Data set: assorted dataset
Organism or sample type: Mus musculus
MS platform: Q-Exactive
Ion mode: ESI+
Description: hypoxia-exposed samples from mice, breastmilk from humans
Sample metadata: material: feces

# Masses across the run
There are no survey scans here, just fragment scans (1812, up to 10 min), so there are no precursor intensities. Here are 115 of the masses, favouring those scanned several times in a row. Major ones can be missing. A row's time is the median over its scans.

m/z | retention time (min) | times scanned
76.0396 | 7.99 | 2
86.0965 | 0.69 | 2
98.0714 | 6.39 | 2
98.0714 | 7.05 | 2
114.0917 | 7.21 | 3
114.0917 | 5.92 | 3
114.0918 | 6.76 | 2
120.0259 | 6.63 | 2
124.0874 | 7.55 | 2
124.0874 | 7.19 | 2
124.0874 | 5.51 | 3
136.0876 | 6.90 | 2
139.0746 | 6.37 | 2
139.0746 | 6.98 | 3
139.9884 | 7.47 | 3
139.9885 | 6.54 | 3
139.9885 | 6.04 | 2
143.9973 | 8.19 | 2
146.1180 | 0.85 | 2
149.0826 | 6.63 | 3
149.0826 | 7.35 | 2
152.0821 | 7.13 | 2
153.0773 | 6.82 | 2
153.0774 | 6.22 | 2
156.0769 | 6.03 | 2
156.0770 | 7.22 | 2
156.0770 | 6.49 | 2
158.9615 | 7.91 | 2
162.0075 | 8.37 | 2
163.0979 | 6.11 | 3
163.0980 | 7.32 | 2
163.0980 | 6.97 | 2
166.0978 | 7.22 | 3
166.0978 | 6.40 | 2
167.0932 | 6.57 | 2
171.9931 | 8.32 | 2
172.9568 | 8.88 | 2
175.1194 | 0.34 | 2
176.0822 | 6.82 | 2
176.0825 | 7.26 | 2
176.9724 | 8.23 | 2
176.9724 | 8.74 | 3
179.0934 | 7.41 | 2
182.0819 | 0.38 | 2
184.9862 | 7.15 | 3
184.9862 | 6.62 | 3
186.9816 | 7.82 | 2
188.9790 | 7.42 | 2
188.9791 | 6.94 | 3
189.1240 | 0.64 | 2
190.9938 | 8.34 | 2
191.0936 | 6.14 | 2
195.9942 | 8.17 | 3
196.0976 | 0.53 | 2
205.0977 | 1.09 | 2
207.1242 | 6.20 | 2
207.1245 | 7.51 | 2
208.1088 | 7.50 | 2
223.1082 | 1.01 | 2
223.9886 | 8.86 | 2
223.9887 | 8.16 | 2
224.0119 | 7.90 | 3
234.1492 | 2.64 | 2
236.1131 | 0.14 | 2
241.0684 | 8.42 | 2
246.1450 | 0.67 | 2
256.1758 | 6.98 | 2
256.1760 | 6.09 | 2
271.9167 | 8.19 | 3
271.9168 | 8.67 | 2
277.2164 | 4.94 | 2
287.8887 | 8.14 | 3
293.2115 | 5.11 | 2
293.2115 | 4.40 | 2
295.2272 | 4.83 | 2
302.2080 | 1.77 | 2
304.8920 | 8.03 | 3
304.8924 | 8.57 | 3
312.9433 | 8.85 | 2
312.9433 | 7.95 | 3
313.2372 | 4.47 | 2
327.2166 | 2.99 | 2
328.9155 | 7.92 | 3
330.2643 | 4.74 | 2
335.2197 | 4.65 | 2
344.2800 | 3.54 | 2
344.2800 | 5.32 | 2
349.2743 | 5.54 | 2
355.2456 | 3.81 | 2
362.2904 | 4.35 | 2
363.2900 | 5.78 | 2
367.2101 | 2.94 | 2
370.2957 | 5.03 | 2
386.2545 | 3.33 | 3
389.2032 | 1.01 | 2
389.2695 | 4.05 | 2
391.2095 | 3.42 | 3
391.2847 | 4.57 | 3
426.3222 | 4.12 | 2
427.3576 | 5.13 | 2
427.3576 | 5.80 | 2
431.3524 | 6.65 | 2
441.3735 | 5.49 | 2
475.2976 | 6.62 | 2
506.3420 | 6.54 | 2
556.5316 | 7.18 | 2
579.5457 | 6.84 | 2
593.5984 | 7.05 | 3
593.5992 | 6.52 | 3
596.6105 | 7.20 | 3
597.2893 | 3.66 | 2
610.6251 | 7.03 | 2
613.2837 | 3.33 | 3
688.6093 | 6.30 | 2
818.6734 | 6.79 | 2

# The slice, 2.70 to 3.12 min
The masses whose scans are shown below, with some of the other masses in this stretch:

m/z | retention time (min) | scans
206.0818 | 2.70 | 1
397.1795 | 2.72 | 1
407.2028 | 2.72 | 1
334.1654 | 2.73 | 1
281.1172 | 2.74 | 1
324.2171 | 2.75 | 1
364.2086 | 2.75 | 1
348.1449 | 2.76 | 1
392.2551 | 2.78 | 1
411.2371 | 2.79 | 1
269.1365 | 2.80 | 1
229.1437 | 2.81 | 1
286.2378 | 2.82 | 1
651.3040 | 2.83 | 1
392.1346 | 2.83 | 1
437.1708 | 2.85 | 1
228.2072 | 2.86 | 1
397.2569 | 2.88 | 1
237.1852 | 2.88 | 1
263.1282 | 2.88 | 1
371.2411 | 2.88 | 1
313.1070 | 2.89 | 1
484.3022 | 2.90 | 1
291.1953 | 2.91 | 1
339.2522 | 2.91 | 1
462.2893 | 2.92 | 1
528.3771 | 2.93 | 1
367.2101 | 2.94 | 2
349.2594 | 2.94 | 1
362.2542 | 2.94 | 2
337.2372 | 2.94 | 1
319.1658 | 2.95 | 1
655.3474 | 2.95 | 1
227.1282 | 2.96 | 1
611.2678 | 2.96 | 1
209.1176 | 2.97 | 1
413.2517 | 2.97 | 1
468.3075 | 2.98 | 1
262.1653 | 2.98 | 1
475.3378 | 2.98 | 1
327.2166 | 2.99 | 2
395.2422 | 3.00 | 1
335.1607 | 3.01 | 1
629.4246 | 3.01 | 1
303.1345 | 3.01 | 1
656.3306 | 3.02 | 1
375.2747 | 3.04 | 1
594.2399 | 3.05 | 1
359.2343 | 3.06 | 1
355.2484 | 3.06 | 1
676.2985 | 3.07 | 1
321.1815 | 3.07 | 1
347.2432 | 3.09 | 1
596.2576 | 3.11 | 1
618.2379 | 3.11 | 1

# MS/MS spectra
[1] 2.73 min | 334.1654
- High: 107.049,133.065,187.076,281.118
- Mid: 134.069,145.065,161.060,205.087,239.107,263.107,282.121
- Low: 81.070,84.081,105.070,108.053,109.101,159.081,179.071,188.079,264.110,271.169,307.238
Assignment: Ion C18H24NO5+, likely [M+NH4]+ of C18H20O5; structure open.
Assigned peaks: 107.049 C7H7O+; 133.065 C9H9O+; 145.065 C10H9O+; 161.060 C10H9O2+; 179.071 C10H11O3+; 187.076 C12H11O2+; 205.087 C12H13O3+; 239.107 C16H15O2+; 263.107 C18H15O2+; 281.118 C18H17O3+ loss of 2 H2O + NH3

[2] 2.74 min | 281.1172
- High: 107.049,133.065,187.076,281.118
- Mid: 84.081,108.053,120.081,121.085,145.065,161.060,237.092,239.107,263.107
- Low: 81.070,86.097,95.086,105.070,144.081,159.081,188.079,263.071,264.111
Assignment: Elutes with scan 1, and the two masses fit one molecule, C18H20O5, as [M+NH4]+ there and [M+H-2H2O]+ here. Going by this scan only: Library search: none. No formula scored well. Neutral losses: H2O to 263.107. By mass alone: 144.081 C10H10N+, 120.081 C8H10N+, 107.049 C7H7O+, 95.086 C7H11+, 84.081 C5H10N+, 81.070 C6H9+.

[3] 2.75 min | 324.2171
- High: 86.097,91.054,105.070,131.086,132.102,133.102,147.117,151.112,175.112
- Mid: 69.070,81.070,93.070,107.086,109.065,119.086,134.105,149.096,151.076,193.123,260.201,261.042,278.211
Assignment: Formula C18H29NO4, ion [M+H]+. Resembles JA-L-Ile (CCC=CCC1C(=O)CCC1CC(=O)NC(C(=O)O)C(C)CC) but not peak for peak; possibly an isomer. (Organic acids and derivatives > Carboxylic acids and derivatives).
Assigned peaks: 69.070 C5H9+; 81.070 C6H9+; 86.097 C5H12N+; 91.054 C7H7+; 93.070 C7H9+; 105.070 C8H9+; 107.086 C8H11+; 109.065 C7H9O+; 119.086 C9H11+; 131.086 C10H11+; 132.102 C6H14NO2+; 133.102 C10H13+; 147.117 C11H15+; 149.096 C10H13O+; 151.112 C10H15O+; 175.112 C12H15O+; 193.123 C12H17O2+; 260.201 C17H26NO+ loss of CH2O2 + H2O; 278.211 C17H28NO2+ loss of CH2O2

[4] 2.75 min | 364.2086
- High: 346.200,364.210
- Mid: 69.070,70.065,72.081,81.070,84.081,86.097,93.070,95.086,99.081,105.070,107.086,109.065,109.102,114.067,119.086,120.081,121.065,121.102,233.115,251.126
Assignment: Ion C18H31NNaO5+, likely [M+Na]+ of C18H31NO5; structure open. This scan alone may not settle the call.
Assigned peaks: 69.070 C5H9+; 70.065 C4H8N+; 72.081 C4H10N+; 81.070 C6H9+; 84.081 C5H10N+; 86.097 C5H12N+; 93.070 C7H9+; 95.086 C7H11+; 99.081 C6H11O+; 105.070 C8H9+; 107.086 C8H11+; 109.065 C7H9O+; 109.102 C8H13+; 119.086 C9H11+; 120.081 C8H10N+; 121.065 C8H9O+; 233.115 C12H18NaO3+; 251.126 C12H20NaO4+; 346.200 C18H29NNaO4+ loss of H2O; 364.210 precursor

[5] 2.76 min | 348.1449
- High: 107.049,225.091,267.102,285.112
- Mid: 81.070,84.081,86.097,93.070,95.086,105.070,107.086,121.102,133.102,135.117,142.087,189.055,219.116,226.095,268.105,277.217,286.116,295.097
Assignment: Ion formula C18H22NO6+; adduct and structure open.
Assigned peaks: 81.070 C6H9+; 93.070 C7H9+; 95.086 C7H11+; 105.070 C8H9+; 107.049 C7H7O+; 107.086 C8H11+; 133.102 C10H13+; 135.117 C10H15+; 189.055 C11H9O3+; 225.091 C15H13O2+; 267.102 C17H15O3+; 285.112 C17H17O4+ loss of CH5NO2; 295.097 C18H15O4+ loss of 2 H2O + NH3

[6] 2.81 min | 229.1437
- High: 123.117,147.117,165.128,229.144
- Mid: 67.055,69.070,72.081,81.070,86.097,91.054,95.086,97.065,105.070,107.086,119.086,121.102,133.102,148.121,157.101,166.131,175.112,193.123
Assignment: Level 3: C12H20O4 | [M+H]+ | FA 12:2;O2 or isomer. Class: fatty acid.
Assigned peaks: 67.055 C5H7+; 69.070 C5H9+; 81.070 C6H9+; 91.054 C7H7+; 95.086 C7H11+; 97.065 C6H9O+; 105.070 C8H9+; 107.086 C8H11+; 119.086 C9H11+; 123.117 C9H15+; 133.102 C10H13+; 147.117 C11H15+; 157.101 C12H13+; 165.128 C11H17O+ loss of CH2O2 + H2O; 175.112 C12H15O+ loss of 3 H2O; 193.123 C12H17O2+ loss of 2 H2O; 229.144 precursor

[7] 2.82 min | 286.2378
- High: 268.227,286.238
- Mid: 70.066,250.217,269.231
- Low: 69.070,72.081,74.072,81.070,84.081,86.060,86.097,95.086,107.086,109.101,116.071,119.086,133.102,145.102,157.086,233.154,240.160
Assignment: Ion C16H32NO3+, likely [M+H]+ of C16H31NO3; structure open.
Assigned peaks: 70.066 C4H8N+; 81.070 C6H9+; 84.081 C5H10N+; 86.097 C5H12N+; 95.086 C7H11+; 250.217 C16H28NO+ loss of 2 H2O; 268.227 C16H30NO2+ loss of H2O; 286.238 precursor
Chance of each structure for C16H31NO3 [M+H]+: CC1NC(CCCCCCCCCC(=O)O)CCC1O (in silico) (0.13); none of these (0.87)

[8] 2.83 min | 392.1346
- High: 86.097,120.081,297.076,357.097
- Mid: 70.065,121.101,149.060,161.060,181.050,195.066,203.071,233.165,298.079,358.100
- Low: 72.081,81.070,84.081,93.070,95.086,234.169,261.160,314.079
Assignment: Ion formula C19H22NO8+; adduct and structure open.
Assigned peaks: 81.070 C6H9+; 93.070 C7H9+; 149.060 C9H9O2+; 161.060 C10H9O2+; 181.050 C9H9O4+; 195.066 C10H11O4+; 203.071 C12H11O3+; 297.076 C17H13O5+; 357.097 C19H17O7+ loss of H2O + NH3

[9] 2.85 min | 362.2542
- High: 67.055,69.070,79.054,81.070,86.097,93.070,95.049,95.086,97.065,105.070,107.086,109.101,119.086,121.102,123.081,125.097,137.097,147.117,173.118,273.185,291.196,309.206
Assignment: Ion formula C18H36NO6+; adduct and structure open.
Assigned peaks: 67.055 C5H7+; 69.070 C5H9+; 79.054 C6H7+; 81.070 C6H9+; 93.070 C7H9+; 95.049 C6H7O+; 95.086 C7H11+; 97.065 C6H9O+; 105.070 C8H9+; 107.086 C8H11+; 109.101 C8H13+; 119.086 C9H11+; 123.081 C8H11O+; 125.097 C8H13O+; 137.097 C9H13O+; 147.117 C11H15+; 173.118 C9H17O3+; 273.185 C18H25O2+; 291.196 C18H27O3+; 309.206 C18H29O4+ loss of 2 H2O + NH3

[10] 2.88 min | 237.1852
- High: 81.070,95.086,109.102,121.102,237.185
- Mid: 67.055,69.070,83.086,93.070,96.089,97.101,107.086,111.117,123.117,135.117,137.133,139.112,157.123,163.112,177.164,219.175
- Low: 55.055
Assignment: Ion C15H25O2+, likely [M+H]+ of C15H24O2; structure open.
Assigned peaks: 55.055 C4H7+; 67.055 C5H7+; 69.070 C5H9+; 81.070 C6H9+; 83.086 C6H11+; 93.070 C7H9+; 95.086 C7H11+; 97.101 C7H13+; 107.086 C8H11+; 109.102 C8H13+; 111.117 C8H15+; 123.117 C9H15+; 135.117 C10H15+; 137.133 C10H17+; 139.112 C9H15O+ loss of C6H10O; 157.123 C9H17O2+ loss of C6H8; 163.112 C11H15O+ loss of C4H10O; 177.164 C13H21+ loss of C2H4O2; 219.175 C15H23O+ loss of H2O; 237.185 precursor

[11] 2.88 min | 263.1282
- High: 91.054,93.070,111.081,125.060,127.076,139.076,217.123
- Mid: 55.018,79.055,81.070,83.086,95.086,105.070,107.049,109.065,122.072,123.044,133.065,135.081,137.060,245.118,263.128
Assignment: Ion formula C15H19O4+; adduct and structure open.
Assigned peaks: 55.018 C3H3O+; 79.055 C6H7+; 81.070 C6H9+; 83.086 C6H11+; 91.054 C7H7+; 93.070 C7H9+; 95.086 C7H11+; 105.070 C8H9+; 107.049 C7H7O+; 109.065 C7H9O+; 111.081 C7H11O+; 123.044 C7H7O2+; 125.060 C7H9O2+; 127.076 C7H11O2+; 133.065 C9H9O+; 135.081 C9H11O+; 137.060 C8H9O2+; 139.076 C8H11O2+; 217.123 C14H17O2+ loss of CH2O2; 245.118 C15H17O3+ loss of H2O; 263.128 precursor

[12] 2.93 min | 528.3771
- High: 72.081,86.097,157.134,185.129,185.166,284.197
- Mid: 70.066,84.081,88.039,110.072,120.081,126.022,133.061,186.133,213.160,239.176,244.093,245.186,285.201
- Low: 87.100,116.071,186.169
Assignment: Ion C26H50N5O6+, likely [M+H]+ of C26H49N5O6; structure open. Class: Carboxylic acids and derivatives.
Assigned peaks: 70.066 C4H8N+; 72.081 C4H10N+; 84.081 C5H10N+; 86.097 C5H12N+; 88.039 C3H6NO2+; 110.072 C5H8N3+; 116.071 C5H10NO2+; 120.081 C8H10N+; 133.061 C4H9N2O3+; 157.134 C8H17N2O+; 185.129 C9H17N2O2+; 185.166 C10H21N2O+; 213.160 C11H21N2O2+; 239.176 C13H23N2O2+; 244.093 C9H14N3O5+; 245.186 C12H25N2O3+; 284.197 C14H26N3O3+

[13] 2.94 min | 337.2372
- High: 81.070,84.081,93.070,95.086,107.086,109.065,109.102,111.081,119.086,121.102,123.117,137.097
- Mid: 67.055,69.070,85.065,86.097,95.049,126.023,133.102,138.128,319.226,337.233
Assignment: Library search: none. No formula scored well. Neutral losses: H2O to 319.226. By mass alone: 138.128 C9H16N+, 137.097 C9H13O+, 133.102 C10H13+, 123.117 C9H15+, 119.086 C9H11+, 111.081 C7H11O+, 109.102 C8H13+, 109.065 C7H9O+, 107.086 C8H11+, 95.086 C7H11+, 95.049 C6H7O+, 93.070 C7H9+, 86.097 C5H12N+, 85.065 C5H9O+, 84.081 C5H10N+, 81.070 C6H9+, 69.070 C5H9+, 67.055 C5H7+.

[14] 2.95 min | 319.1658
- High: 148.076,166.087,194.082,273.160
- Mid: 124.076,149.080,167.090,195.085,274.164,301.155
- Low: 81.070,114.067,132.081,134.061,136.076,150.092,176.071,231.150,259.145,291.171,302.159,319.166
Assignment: Ion C17H23N2O4+, likely [M+H]+ of C17H22N2O4; structure open.
Assigned peaks: 124.076 C7H10NO+; 148.076 C9H10NO+; 166.087 C9H12NO2+; 194.082 C10H12NO3+; 231.150 C14H19N2O+ loss of C3H4O3; 273.160 C16H21N2O2+ loss of CH2O2; 291.171 C16H23N2O3+ loss of CO; 301.155 C17H21N2O3+ loss of H2O; 319.166 precursor

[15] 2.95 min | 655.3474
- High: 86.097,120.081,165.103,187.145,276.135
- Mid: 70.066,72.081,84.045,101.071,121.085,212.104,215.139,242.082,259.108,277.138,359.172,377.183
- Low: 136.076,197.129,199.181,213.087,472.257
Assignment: Ion C33H47N6O8+, likely [M+H]+ of C33H46N6O8; structure open. Class: Carboxylic acids and derivatives.
Assigned peaks: 70.066 C4H8N+; 72.081 C4H10N+; 84.045 C4H6NO+; 86.097 C5H12N+; 101.071 C4H9N2O+; 120.081 C8H10N+; 136.076 C8H10NO+; 165.103 C9H13N2O+; 187.145 C9H19N2O2+; 197.129 C10H17N2O2+; 199.181 C11H23N2O+; 212.104 C9H14N3O3+; 213.087 C9H13N2O4+; 215.139 C10H19N2O3+; 242.082 C14H12NO3+; 259.108 C14H15N2O3+; 276.135 C14H18N3O3+; 377.183 C18H25N4O5+; 472.257 C24H34N5O5+

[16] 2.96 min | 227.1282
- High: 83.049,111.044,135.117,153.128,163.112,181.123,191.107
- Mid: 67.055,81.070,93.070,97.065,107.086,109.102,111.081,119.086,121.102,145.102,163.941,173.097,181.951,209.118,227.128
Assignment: Ion formula C12H19O4+; adduct and structure open. Possibly formed in the source.
Assigned peaks: 67.055 C5H7+; 81.070 C6H9+; 83.049 C5H7O+; 93.070 C7H9+; 97.065 C6H9O+; 107.086 C8H11+; 109.102 C8H13+; 111.044 C6H7O2+; 111.081 C7H11O+; 119.086 C9H11+; 135.117 C10H15+ loss of C2H4O4; 145.102 C11H13+; 153.128 C10H17O+ loss of C2H2O3; 163.112 C11H15O+ loss of CH2O2 + H2O; 173.097 C12H13O+ loss of 3 H2O; 181.123 C11H17O2+ loss of CH2O2; 191.107 C12H15O2+ loss of 2 H2O; 209.118 C12H17O3+ loss of H2O; 227.128 precursor

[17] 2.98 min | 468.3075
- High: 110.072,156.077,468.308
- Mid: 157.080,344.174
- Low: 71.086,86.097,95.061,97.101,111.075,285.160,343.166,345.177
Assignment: Ion C24H42N3O6+, likely [M+H]+ of C24H41N3O6; structure open. Class: Carboxylic acids and derivatives.
Assigned peaks: 110.072 C5H8N3+; 156.077 C6H10N3O2+; 468.308 precursor

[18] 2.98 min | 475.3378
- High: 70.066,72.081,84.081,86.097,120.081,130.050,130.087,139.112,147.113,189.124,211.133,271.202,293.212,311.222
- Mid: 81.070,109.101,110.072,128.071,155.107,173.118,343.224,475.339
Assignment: Best ion formula, uncertain: C24H47N2O7+.
Assigned peaks: 70.066 C4H8N+; 72.081 C4H10N+; 81.070 C6H9+; 84.081 C5H10N+; 86.097 C5H12N+; 109.101 C8H13+; 120.081 C8H10N+; 128.071 C6H10NO2+; 130.050 C5H8NO3+; 130.087 C6H12NO2+; 139.112 C9H15O+; 147.113 C6H15N2O2+; 155.107 C9H15O2+; 173.118 C9H17O3+; 189.124 C8H17N2O3+; 211.133 C12H19O3+; 271.202 C14H27N2O3+; 311.222 C18H31O4+; 343.224 C17H31N2O5+; 475.339 precursor

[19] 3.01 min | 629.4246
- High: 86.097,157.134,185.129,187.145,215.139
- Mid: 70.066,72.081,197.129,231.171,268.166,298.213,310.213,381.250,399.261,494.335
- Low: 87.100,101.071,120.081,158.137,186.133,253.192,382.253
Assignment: Ion C30H57N6O8+, likely [M+H]+ of C30H56N6O8; structure open.
Assigned peaks: 70.066 C4H8N+; 72.081 C4H10N+; 86.097 C5H12N+; 120.081 C8H10N+; 157.134 C8H17N2O+; 185.129 C9H17N2O2+; 187.145 C9H19N2O2+; 197.129 C10H17N2O2+; 215.139 C10H19N2O3+; 231.171 C11H23N2O3+; 253.192 C14H25N2O2+; 268.166 C13H22N3O3+; 298.213 C15H28N3O3+; 310.213 C16H28N3O3+; 399.261 C19H35N4O5+; 494.335 C25H44N5O5+

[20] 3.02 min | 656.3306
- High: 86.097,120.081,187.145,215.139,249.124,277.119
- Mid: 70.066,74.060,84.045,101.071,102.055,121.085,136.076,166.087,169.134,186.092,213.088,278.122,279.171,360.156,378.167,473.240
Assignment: Ion C33H46N5O9+, likely [M+H]+ of C33H45N5O9; structure open. Class: Carboxylic acids and derivatives.
Assigned peaks: 70.066 C4H8N+; 74.060 C3H8NO+; 84.045 C4H6NO+; 86.097 C5H12N+; 101.071 C4H9N2O+; 102.055 C4H8NO2+; 120.081 C8H10N+; 136.076 C8H10NO+; 166.087 C9H12NO2+; 169.134 C9H17N2O+; 186.092 C12H12NO+; 187.145 C9H19N2O2+; 213.088 C9H13N2O4+; 215.139 C10H19N2O3+; 249.124 C13H17N2O3+; 277.119 C14H17N2O4+; 279.171 C15H23N2O3+; 360.156 C18H22N3O5+; 378.167 C18H24N3O6+; 473.240 C24H33N4O6+
Chance of each structure for C33H45N5O9 [M+H]+: CCC(C)C(NC(=O)C(NC(=O)C(CCC(=O)O)NC(=O)C(N)Cc1ccccc1)C(C)O)C(=O)NC(Cc1ccccc1)C(=O)O (in silico) (0.07); CC(C)CC(NC(=O)C(NC(=O)C(CCC(=O)O)NC(=O)C(N)Cc1ccccc1)C(C)O)C(=O)NC(Cc1ccccc1)C(=O)O (in silico) (0.06); none of these (0.87)

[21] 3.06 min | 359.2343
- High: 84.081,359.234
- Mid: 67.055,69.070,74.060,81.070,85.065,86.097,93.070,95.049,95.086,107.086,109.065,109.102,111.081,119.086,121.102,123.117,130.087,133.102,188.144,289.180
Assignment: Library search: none. Candidate ion formulas, none certain: C21H31N2O3+ 0.34. By mass alone: 133.102 C10H13+, 130.087 C6H12NO2+, 123.117 C9H15+, 119.086 C9H11+, 111.081 C7H11O+, 109.102 C8H13+, 109.065 C7H9O+, 107.086 C8H11+, 95.086 C7H11+, 95.049 C6H7O+, 93.070 C7H9+, 86.097 C5H12N+, 85.065 C5H9O+, 84.081 C5H10N+, 81.070 C6H9+, 74.060 C3H8NO+, 69.070 C5H9+, 67.055 C5H7+.

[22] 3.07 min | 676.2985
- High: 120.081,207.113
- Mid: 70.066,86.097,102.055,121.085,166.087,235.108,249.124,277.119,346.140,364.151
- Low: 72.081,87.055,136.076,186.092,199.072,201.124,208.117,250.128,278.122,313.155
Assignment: Ion C35H42N5O9+, likely [M+H]+ of C35H41N5O9; structure open. Class: Carboxylic acids and derivatives.
Assigned peaks: 70.066 C4H8N+; 72.081 C4H10N+; 86.097 C5H12N+; 102.055 C4H8NO2+; 120.081 C8H10N+; 166.087 C9H12NO2+; 186.092 C12H12NO+; 207.113 C11H15N2O2+; 235.108 C12H15N2O3+; 249.124 C13H17N2O3+; 277.119 C14H17N2O4+; 313.155 C18H21N2O3+; 346.140 C17H20N3O5+; 364.151 C17H22N3O6+
Chance of each structure for C35H41N5O9 [M+H]+: NC(Cc1ccccc1)C(=O)NC(CCC(=O)O)C(=O)NC(CO)C(=O)NC(Cc1ccccc1)C(=O)NC(Cc1ccccc1)C(=O)O (in silico) (0.19); NC(CO)C(=O)NC(Cc1ccccc1)C(=O)NC(CCC(=O)O)C(=O)NC(Cc1ccccc1)C(=O)NC(Cc1ccccc1)C(=O)O (in silico) (0.03); none of these (0.78)

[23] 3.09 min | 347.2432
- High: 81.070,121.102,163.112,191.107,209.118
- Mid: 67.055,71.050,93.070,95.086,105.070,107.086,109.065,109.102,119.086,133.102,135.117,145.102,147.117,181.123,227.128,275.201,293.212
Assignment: Ion C18H35O6+, likely [M+H]+ of C18H34O6; structure open.
Assigned peaks: 67.055 C5H7+; 71.050 C4H7O+; 81.070 C6H9+; 93.070 C7H9+; 95.086 C7H11+; 105.070 C8H9+; 107.086 C8H11+; 109.065 C7H9O+; 109.102 C8H13+; 119.086 C9H11+; 133.102 C10H13+; 135.117 C10H15+; 145.102 C11H13+; 147.117 C11H15+; 163.112 C11H15O+; 181.123 C11H17O2+; 275.201 C18H27O2+; 293.212 C18H29O3+ loss of 3 H2O

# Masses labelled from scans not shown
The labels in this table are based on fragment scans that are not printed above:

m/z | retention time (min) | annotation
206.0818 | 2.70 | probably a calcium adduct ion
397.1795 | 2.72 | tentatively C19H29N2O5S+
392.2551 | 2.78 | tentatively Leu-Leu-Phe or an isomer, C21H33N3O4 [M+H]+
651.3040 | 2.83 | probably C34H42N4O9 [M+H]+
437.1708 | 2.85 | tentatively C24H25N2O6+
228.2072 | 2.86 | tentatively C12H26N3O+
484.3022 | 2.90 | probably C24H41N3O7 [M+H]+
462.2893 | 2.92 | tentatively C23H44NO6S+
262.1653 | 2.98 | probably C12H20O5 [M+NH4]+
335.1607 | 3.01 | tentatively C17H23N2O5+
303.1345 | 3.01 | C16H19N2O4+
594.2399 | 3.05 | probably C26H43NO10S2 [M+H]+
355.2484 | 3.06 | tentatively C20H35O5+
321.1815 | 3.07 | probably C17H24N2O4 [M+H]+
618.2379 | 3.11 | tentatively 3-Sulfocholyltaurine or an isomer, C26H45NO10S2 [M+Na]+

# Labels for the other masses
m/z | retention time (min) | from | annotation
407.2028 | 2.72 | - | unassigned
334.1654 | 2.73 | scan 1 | probably C18H20O5 [M+NH4]+
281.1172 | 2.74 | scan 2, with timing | probably [M+H-2H2O]+ of the molecule that gives 334.1654 (C18H20O5)
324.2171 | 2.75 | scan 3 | tentatively JA-L-Ile or an isomer, C18H29NO4 [M+H]+
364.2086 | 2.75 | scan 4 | probably C18H31NO5 [M+Na]+
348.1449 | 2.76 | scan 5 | C18H22NO6+
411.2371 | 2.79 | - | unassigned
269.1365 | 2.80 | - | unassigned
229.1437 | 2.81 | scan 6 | tentatively FA 12:2;O2 or an isomer, C12H20O4 [M+H]+
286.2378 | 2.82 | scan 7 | probably C16H31NO3 [M+H]+
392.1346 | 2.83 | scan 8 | C19H22NO8+
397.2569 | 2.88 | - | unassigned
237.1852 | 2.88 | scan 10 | probably C15H24O2 [M+H]+
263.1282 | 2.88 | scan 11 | C15H19O4+
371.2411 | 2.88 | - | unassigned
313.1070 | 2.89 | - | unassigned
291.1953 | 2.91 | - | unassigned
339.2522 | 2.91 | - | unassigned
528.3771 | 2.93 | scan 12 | probably C26H49N5O6 [M+H]+
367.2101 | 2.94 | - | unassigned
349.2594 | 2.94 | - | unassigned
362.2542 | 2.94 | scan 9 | C18H36NO6+
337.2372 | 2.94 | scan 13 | unassigned
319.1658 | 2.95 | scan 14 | probably C17H22N2O4 [M+H]+
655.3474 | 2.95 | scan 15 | probably C33H46N6O8 [M+H]+
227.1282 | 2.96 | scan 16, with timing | probably [M+H-H2O]+ of the molecule that gives 262.1653 (C12H20O5)
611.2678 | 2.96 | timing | probably [M+NH4]+ of the molecule that gives 594.2399 (C26H43NO10S2)
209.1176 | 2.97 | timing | probably [M+H-2H2O]+ of the molecule that gives 262.1653 (C12H20O5)
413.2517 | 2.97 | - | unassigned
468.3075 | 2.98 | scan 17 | probably C24H41N3O6 [M+H]+
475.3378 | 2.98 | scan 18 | tentatively C24H47N2O7+
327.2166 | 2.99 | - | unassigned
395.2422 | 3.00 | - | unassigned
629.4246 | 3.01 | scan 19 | probably C30H56N6O8 [M+H]+
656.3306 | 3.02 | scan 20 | probably C33H45N5O9 [M+H]+
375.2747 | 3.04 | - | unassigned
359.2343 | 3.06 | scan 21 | unassigned
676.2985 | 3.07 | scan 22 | probably C35H41N5O9 [M+H]+
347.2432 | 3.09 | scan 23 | probably C18H34O6 [M+H]+
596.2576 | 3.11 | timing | probably [M+H]+ of the molecule that gives 618.2379 (tentatively 3-Sulfocholyltaurine or an isomer)

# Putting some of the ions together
- At 2.73 min, 2 masses probably come from one molecule, C18H20O5: 334.1654 [M+NH4]+ and 281.1172 [M+H-2H2O]+.
- At 2.98 min, 3 masses probably come from one molecule, C12H20O5: 262.1653 [M+NH4]+, 227.1282 [M+H-H2O]+ and 209.1176 [M+H-2H2O]+.
- At 3.05 min, 2 masses probably come from one molecule, C26H43NO10S2: 594.2399 [M+H]+ and 611.2678 [M+NH4]+.
- At 3.11 min, 2 masses probably come from one molecule, tentatively 3-Sulfocholyltaurine or an isomer (C26H45NO10S2): 618.2379 [M+Na]+ and 596.2576 [M+H]+.